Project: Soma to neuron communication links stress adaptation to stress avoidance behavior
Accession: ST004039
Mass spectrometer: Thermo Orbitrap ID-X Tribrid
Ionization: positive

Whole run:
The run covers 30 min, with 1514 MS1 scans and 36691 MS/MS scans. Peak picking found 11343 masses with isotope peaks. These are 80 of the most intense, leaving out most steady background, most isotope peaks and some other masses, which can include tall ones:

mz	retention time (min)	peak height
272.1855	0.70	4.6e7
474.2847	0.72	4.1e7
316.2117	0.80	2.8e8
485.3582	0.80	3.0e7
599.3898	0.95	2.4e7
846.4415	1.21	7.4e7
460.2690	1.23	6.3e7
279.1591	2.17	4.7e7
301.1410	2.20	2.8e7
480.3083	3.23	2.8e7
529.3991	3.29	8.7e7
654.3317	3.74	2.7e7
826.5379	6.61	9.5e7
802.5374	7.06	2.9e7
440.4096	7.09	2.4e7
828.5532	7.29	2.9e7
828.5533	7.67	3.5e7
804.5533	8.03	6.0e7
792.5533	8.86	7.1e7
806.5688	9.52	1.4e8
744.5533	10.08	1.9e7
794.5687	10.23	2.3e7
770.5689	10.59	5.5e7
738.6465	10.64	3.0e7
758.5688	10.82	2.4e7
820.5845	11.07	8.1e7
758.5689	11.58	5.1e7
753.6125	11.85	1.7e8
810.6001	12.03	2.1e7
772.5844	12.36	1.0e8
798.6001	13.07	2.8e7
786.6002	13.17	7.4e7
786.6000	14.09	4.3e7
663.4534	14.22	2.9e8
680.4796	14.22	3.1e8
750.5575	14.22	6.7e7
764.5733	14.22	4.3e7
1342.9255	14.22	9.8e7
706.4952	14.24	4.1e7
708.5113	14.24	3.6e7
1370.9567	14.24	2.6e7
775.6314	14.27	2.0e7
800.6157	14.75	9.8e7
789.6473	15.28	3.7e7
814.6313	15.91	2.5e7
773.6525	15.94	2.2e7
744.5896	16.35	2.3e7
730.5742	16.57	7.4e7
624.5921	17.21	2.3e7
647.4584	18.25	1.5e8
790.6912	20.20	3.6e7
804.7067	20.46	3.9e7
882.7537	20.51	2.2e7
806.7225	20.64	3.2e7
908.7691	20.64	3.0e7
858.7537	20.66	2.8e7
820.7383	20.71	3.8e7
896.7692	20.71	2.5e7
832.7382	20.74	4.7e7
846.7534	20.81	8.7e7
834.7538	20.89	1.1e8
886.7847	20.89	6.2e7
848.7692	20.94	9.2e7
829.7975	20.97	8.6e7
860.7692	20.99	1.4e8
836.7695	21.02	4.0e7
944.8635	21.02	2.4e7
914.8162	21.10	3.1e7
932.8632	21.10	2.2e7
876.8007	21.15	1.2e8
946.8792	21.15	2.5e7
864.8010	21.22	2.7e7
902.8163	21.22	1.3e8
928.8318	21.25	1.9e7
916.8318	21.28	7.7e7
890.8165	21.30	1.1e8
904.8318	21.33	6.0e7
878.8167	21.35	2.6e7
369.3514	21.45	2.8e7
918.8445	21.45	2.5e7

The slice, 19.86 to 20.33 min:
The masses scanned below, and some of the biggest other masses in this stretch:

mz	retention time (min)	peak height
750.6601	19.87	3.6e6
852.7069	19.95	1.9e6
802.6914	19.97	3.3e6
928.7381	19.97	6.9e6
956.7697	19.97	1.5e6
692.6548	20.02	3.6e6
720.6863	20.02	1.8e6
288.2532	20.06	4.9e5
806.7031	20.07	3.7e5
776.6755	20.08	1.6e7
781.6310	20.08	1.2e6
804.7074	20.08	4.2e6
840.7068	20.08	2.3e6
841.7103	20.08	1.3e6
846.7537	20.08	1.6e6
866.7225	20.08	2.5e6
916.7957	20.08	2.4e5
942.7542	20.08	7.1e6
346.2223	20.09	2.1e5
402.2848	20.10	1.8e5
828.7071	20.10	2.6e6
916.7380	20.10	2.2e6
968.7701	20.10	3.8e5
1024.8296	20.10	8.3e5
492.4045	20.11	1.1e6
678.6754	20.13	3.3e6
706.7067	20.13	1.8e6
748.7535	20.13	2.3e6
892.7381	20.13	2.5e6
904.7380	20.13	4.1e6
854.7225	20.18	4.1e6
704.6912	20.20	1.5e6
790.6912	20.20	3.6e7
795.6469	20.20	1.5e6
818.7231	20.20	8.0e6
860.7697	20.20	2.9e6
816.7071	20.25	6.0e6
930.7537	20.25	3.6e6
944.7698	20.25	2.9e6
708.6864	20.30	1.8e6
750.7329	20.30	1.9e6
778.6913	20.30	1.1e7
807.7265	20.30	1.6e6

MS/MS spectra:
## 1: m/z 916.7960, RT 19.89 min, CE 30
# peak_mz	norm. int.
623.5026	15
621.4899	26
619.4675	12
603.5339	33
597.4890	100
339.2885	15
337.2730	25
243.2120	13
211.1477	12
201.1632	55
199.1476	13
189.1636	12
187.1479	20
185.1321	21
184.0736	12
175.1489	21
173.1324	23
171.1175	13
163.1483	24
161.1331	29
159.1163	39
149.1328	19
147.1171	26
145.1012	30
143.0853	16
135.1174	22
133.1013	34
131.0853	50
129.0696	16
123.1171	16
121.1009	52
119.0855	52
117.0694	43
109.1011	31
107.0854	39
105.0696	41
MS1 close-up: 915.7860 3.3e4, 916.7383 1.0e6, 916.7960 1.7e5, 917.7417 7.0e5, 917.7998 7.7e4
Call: Tentative composition C57H106NO7+. The spectrum may be mixed.
Peak formulas, by exact mass: 105.0696: C8H9+ | 107.0854: C8H11+ | 109.1011: C8H13+ | 117.0694: C9H9+ | 119.0855: C9H11+ | 121.1009: C9H13+ | 123.1171: C9H15+ | 129.0696: C10H9+ | 131.0853: C10H11+ | 133.1013: C10H13+ | 135.1174: C10H15+ | 143.0853: C11H11+ | 145.1012: C11H13+ | 147.1171: C11H15+ | 149.1328: C11H17+ | 159.1163: C12H15+ | 161.1331: C12H17+ | 163.1483: C12H19+ | 171.1175: C13H15+ | 173.1324: C13H17+ | 185.1321: C14H17+ | 187.1479: C14H19+ | 189.1636: C14H21+ | 199.1476: C15H19+ | 201.1632: C15H21+ | 211.1477: C16H19+ | 337.2730: C21H37O3+ | 339.2885: C21H39O3+ | 603.5339: C39H71O4+

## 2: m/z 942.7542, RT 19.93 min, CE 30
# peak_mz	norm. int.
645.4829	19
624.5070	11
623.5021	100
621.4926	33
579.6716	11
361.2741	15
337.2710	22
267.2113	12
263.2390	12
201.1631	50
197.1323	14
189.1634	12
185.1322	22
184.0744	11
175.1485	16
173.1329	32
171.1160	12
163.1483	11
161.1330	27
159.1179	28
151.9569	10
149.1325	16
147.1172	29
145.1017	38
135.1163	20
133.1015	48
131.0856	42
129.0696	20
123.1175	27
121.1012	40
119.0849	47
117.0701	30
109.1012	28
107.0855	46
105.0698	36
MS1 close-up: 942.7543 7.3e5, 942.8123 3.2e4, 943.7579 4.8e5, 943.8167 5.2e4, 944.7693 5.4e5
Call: Tentative composition C61H100NO6+.
Peak formulas, by exact mass: 105.0698: C8H9+ | 107.0855: C8H11+ | 109.1012: C8H13+ | 117.0701: C9H9+ | 119.0849: C9H11+ | 121.1012: C9H13+ | 123.1175: C9H15+ | 129.0696: C10H9+ | 131.0856: C10H11+ | 133.1015: C10H13+ | 135.1163: C10H15+ | 145.1017: C11H13+ | 147.1172: C11H15+ | 149.1325: C11H17+ | 161.1330: C12H17+ | 163.1483: C12H19+ | 171.1160: C13H15+ | 173.1329: C13H17+ | 175.1485: C13H19+ | 185.1322: C14H17+ | 189.1634: C14H21+ | 197.1323: C15H17+ | 201.1631: C15H21+ | 361.2741: C23H37O3+ | 623.5021: C41H67O4+

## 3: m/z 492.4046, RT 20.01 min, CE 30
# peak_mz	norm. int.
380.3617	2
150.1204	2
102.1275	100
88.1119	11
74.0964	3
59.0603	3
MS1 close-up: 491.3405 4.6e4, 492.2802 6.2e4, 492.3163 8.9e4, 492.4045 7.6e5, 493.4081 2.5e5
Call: Tentative composition C30H54NO4+.
Peak formulas, by exact mass: 88.1119: C5H14N+ | 102.1275: C6H16N+

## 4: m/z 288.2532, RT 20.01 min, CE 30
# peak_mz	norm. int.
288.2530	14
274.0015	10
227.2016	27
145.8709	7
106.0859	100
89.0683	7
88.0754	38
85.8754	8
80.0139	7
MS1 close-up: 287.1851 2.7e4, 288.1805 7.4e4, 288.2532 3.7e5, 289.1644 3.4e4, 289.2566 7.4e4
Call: Tentative formulas, best first: C16H34NO3+, score 0.60. The first would be C16H33NO3 as [M+H]+. If C16H34NO3+: fragments: 106.0859 C4H12NO2+, 88.0754 C4H10NO+.

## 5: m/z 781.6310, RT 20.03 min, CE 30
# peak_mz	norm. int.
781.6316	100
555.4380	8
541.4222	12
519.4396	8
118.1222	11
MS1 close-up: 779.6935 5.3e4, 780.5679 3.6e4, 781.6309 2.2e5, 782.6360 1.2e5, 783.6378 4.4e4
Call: Tentative composition C48H86NaO6+.
Peak formulas, by exact mass: 519.4396: C33H59O4+ | 541.4222: C33H58NaO4+ | 555.4380: C34H60NaO4+ | 781.6316: precursor

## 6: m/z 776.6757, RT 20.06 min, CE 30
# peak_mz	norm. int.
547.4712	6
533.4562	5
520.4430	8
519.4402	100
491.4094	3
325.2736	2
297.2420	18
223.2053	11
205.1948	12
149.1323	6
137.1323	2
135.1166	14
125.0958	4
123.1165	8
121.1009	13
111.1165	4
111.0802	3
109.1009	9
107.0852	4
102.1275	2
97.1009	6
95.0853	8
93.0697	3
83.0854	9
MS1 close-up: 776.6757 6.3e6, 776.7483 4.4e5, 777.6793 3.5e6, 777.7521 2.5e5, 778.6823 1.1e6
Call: [M+NH4]+ of TG 45:3, C48H86O6 (rule-based lipid annotation).
Peak formulas, by exact mass: 83.0854: C6H11+ | 95.0853: C7H11+ | 97.1009: C7H13+ | 109.1009: C8H13+ | 121.1009: C9H13+ | 123.1165: C9H15+ | 125.0958: C8H13O+ | 135.1166: C10H15+ | 149.1323: C11H17+ | 205.1948: C15H25+ | 223.2053: C15H27O+ | 297.2420: C18H33O3+ | 519.4402: C33H59O4+ | 533.4562: C34H61O4+ | 547.4712: C35H63O4+

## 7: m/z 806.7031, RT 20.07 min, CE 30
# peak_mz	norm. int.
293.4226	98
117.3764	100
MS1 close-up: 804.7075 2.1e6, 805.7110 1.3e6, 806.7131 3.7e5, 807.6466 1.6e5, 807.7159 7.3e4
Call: Tentative composition C50H94NO6+. The selected precursor is its M+2 isotope peak.

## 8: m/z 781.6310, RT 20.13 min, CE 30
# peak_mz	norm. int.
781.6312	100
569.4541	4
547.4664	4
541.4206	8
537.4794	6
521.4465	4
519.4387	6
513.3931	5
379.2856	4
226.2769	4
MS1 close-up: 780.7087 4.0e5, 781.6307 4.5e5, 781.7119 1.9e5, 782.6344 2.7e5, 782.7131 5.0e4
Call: Elutes with scan 6, and the two masses fit one molecule, C48H86O6, as [M+NH4]+ there and [M+Na]+ here. The ion is then C48H86NaO6+.
Peak formulas, by exact mass: 513.3931: C33H53O4+ | 541.4206: C33H58NaO4+ | 781.6312: precursor

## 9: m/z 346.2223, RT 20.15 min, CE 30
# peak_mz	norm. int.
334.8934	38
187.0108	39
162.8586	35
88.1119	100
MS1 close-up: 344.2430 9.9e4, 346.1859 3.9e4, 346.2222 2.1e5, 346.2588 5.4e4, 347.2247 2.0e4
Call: Tentative composition C17H32NO6+. A better scan would help confirm this.

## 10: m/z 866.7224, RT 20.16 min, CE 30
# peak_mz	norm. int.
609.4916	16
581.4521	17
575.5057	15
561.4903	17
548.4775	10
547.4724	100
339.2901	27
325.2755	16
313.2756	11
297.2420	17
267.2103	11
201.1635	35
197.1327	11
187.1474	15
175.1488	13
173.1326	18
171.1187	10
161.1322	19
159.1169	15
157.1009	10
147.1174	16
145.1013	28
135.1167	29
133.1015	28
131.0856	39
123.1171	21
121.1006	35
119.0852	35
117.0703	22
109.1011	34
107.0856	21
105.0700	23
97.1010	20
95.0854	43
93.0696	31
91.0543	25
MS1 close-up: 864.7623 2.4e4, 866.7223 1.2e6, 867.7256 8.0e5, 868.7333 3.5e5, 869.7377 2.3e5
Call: Tentative composition C55H96NO6+.
Peak formulas, by exact mass: 91.0543: C7H7+ | 93.0696: C7H9+ | 95.0854: C7H11+ | 97.1010: C7H13+ | 105.0700: C8H9+ | 107.0856: C8H11+ | 109.1011: C8H13+ | 117.0703: C9H9+ | 119.0852: C9H11+ | 121.1006: C9H13+ | 123.1171: C9H15+ | 131.0856: C10H11+ | 133.1015: C10H13+ | 135.1167: C10H15+ | 145.1013: C11H13+ | 147.1174: C11H15+ | 157.1009: C12H13+ | 159.1169: C12H15+ | 161.1322: C12H17+ | 173.1326: C13H17+ | 175.1488: C13H19+ | 187.1474: C14H19+ | 197.1327: C15H17+ | 201.1635: C15H21+ | 267.2103: C20H27+ | 297.2420: C18H33O3+ | 313.2756: C22H35N+• | 325.2755: C23H35N+• | 547.4724: C35H63O4+ | 561.4903: C39H63NO+• | 575.5057: C40H65NO+•

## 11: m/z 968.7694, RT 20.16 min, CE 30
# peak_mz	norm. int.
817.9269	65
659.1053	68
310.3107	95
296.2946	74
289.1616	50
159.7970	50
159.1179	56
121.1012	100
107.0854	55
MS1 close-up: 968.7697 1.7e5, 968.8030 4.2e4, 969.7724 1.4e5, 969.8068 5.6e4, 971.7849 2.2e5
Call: Tentative composition C63H102NO6+.
Peak formulas, by exact mass: 107.0854: C8H11+ | 121.1012: C9H13+ | 296.2946: C19H38NO+ | 310.3107: C20H40NO+

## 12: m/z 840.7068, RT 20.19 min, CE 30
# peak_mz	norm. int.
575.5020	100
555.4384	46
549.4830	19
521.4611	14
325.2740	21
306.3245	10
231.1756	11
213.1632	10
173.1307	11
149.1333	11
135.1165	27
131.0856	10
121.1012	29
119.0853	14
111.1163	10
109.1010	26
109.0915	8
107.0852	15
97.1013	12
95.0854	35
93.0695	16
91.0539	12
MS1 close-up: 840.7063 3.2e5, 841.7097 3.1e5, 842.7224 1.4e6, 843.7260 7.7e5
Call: Tentative composition C53H94NO6+.
Peak formulas, by exact mass: 91.0539: C7H7+ | 93.0695: C7H9+ | 95.0854: C7H11+ | 97.1013: C7H13+ | 107.0852: C8H11+ | 109.1010: C8H13+ | 111.1163: C8H15+ | 119.0853: C9H11+ | 121.1012: C9H13+ | 131.0856: C10H11+ | 135.1165: C10H15+ | 213.1632: C16H21+ | 325.2740: C20H37O3+ | 555.4384: C36H59O4+ | 575.5020: C37H67O4+

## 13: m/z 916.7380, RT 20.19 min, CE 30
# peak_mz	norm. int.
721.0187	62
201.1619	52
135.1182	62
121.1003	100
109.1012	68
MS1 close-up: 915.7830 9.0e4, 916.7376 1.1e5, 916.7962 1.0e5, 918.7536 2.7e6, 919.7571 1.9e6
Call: Tentative composition C59H98NO6+.

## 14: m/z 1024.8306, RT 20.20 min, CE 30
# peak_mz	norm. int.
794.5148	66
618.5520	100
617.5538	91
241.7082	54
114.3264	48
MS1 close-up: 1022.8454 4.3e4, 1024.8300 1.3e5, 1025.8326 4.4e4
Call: The ion is C60H115NO9P+. A better scan would help confirm this.

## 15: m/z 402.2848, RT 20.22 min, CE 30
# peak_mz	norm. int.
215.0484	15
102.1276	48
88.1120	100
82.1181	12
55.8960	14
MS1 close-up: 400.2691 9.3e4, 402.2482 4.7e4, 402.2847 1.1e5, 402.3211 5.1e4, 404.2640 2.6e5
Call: Tentative composition C21H40NO6+.
Peak formulas, by exact mass: 88.1120: C5H14N+ | 102.1276: C6H16N+

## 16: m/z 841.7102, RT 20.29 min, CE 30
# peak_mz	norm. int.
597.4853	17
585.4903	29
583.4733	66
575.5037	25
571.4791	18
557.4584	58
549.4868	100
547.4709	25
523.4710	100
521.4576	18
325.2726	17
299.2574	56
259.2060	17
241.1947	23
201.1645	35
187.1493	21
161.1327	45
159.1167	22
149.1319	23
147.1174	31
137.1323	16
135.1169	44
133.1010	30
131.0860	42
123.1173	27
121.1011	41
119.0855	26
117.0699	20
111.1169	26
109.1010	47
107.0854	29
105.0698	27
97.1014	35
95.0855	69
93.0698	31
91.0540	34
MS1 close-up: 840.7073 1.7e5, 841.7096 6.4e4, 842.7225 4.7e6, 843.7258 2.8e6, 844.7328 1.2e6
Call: Tentative composition C53H94NO6+.

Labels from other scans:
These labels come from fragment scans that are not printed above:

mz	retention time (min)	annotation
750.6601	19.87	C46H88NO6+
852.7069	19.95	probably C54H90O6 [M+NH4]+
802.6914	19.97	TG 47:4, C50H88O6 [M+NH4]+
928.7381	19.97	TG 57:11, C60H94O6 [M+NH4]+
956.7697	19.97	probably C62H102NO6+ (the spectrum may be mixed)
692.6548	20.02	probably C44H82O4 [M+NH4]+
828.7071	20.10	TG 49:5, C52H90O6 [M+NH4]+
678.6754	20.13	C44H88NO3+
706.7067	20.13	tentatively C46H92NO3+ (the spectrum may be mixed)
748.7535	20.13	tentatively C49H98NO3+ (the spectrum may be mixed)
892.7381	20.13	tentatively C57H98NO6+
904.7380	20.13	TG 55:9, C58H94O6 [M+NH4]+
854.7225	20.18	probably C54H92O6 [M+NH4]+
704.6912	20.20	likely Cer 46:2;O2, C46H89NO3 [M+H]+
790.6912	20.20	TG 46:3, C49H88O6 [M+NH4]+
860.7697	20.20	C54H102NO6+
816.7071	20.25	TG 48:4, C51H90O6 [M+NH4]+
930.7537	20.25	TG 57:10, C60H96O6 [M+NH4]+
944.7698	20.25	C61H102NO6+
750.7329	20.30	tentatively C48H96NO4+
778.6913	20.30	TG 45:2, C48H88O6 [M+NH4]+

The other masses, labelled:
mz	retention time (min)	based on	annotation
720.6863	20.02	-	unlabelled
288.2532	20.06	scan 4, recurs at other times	unlabelled (perhaps background, or a peak's tail)
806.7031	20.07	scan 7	perhaps an isotope peak of C50H94NO6+
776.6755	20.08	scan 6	TG 45:3, C48H86O6 [M+NH4]+
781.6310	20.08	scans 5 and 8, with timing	probably [M+Na]+ of the molecule that gives 776.6755 (TG 45:3)
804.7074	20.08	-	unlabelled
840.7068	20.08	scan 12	tentatively C53H94NO6+
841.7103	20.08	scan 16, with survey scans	probably an isotope peak of 840.7068
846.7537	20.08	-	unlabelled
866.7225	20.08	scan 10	tentatively C55H96NO6+
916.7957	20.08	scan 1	tentatively C57H106NO7+ (the spectrum may be mixed)
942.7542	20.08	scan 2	tentatively C61H100NO6+
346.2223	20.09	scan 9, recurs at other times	tentatively C17H32NO6+ (perhaps background, or a peak's tail)
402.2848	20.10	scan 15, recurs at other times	tentatively C21H40NO6+ (perhaps background, or a peak's tail)
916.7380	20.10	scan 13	tentatively C59H98NO6+
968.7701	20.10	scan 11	tentatively C63H102NO6+
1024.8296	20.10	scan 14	probably C60H115NO9P+
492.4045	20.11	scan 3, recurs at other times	tentatively C30H54NO4+ (perhaps background, or a peak's tail)
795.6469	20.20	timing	probably [M+Na]+ of the molecule that gives 790.6912 (TG 46:3)
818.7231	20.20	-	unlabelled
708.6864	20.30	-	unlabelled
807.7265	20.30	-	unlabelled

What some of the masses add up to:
- At 20.08 min, 2 masses probably come from one molecule, TG 45:3 (C48H86O6): 776.6755 [M+NH4]+ and 781.6310 [M+Na]+.
- At 20.20 min, 2 masses probably come from one molecule, TG 46:3 (C49H88O6): 790.6912 [M+NH4]+ and 795.6469 [M+Na]+.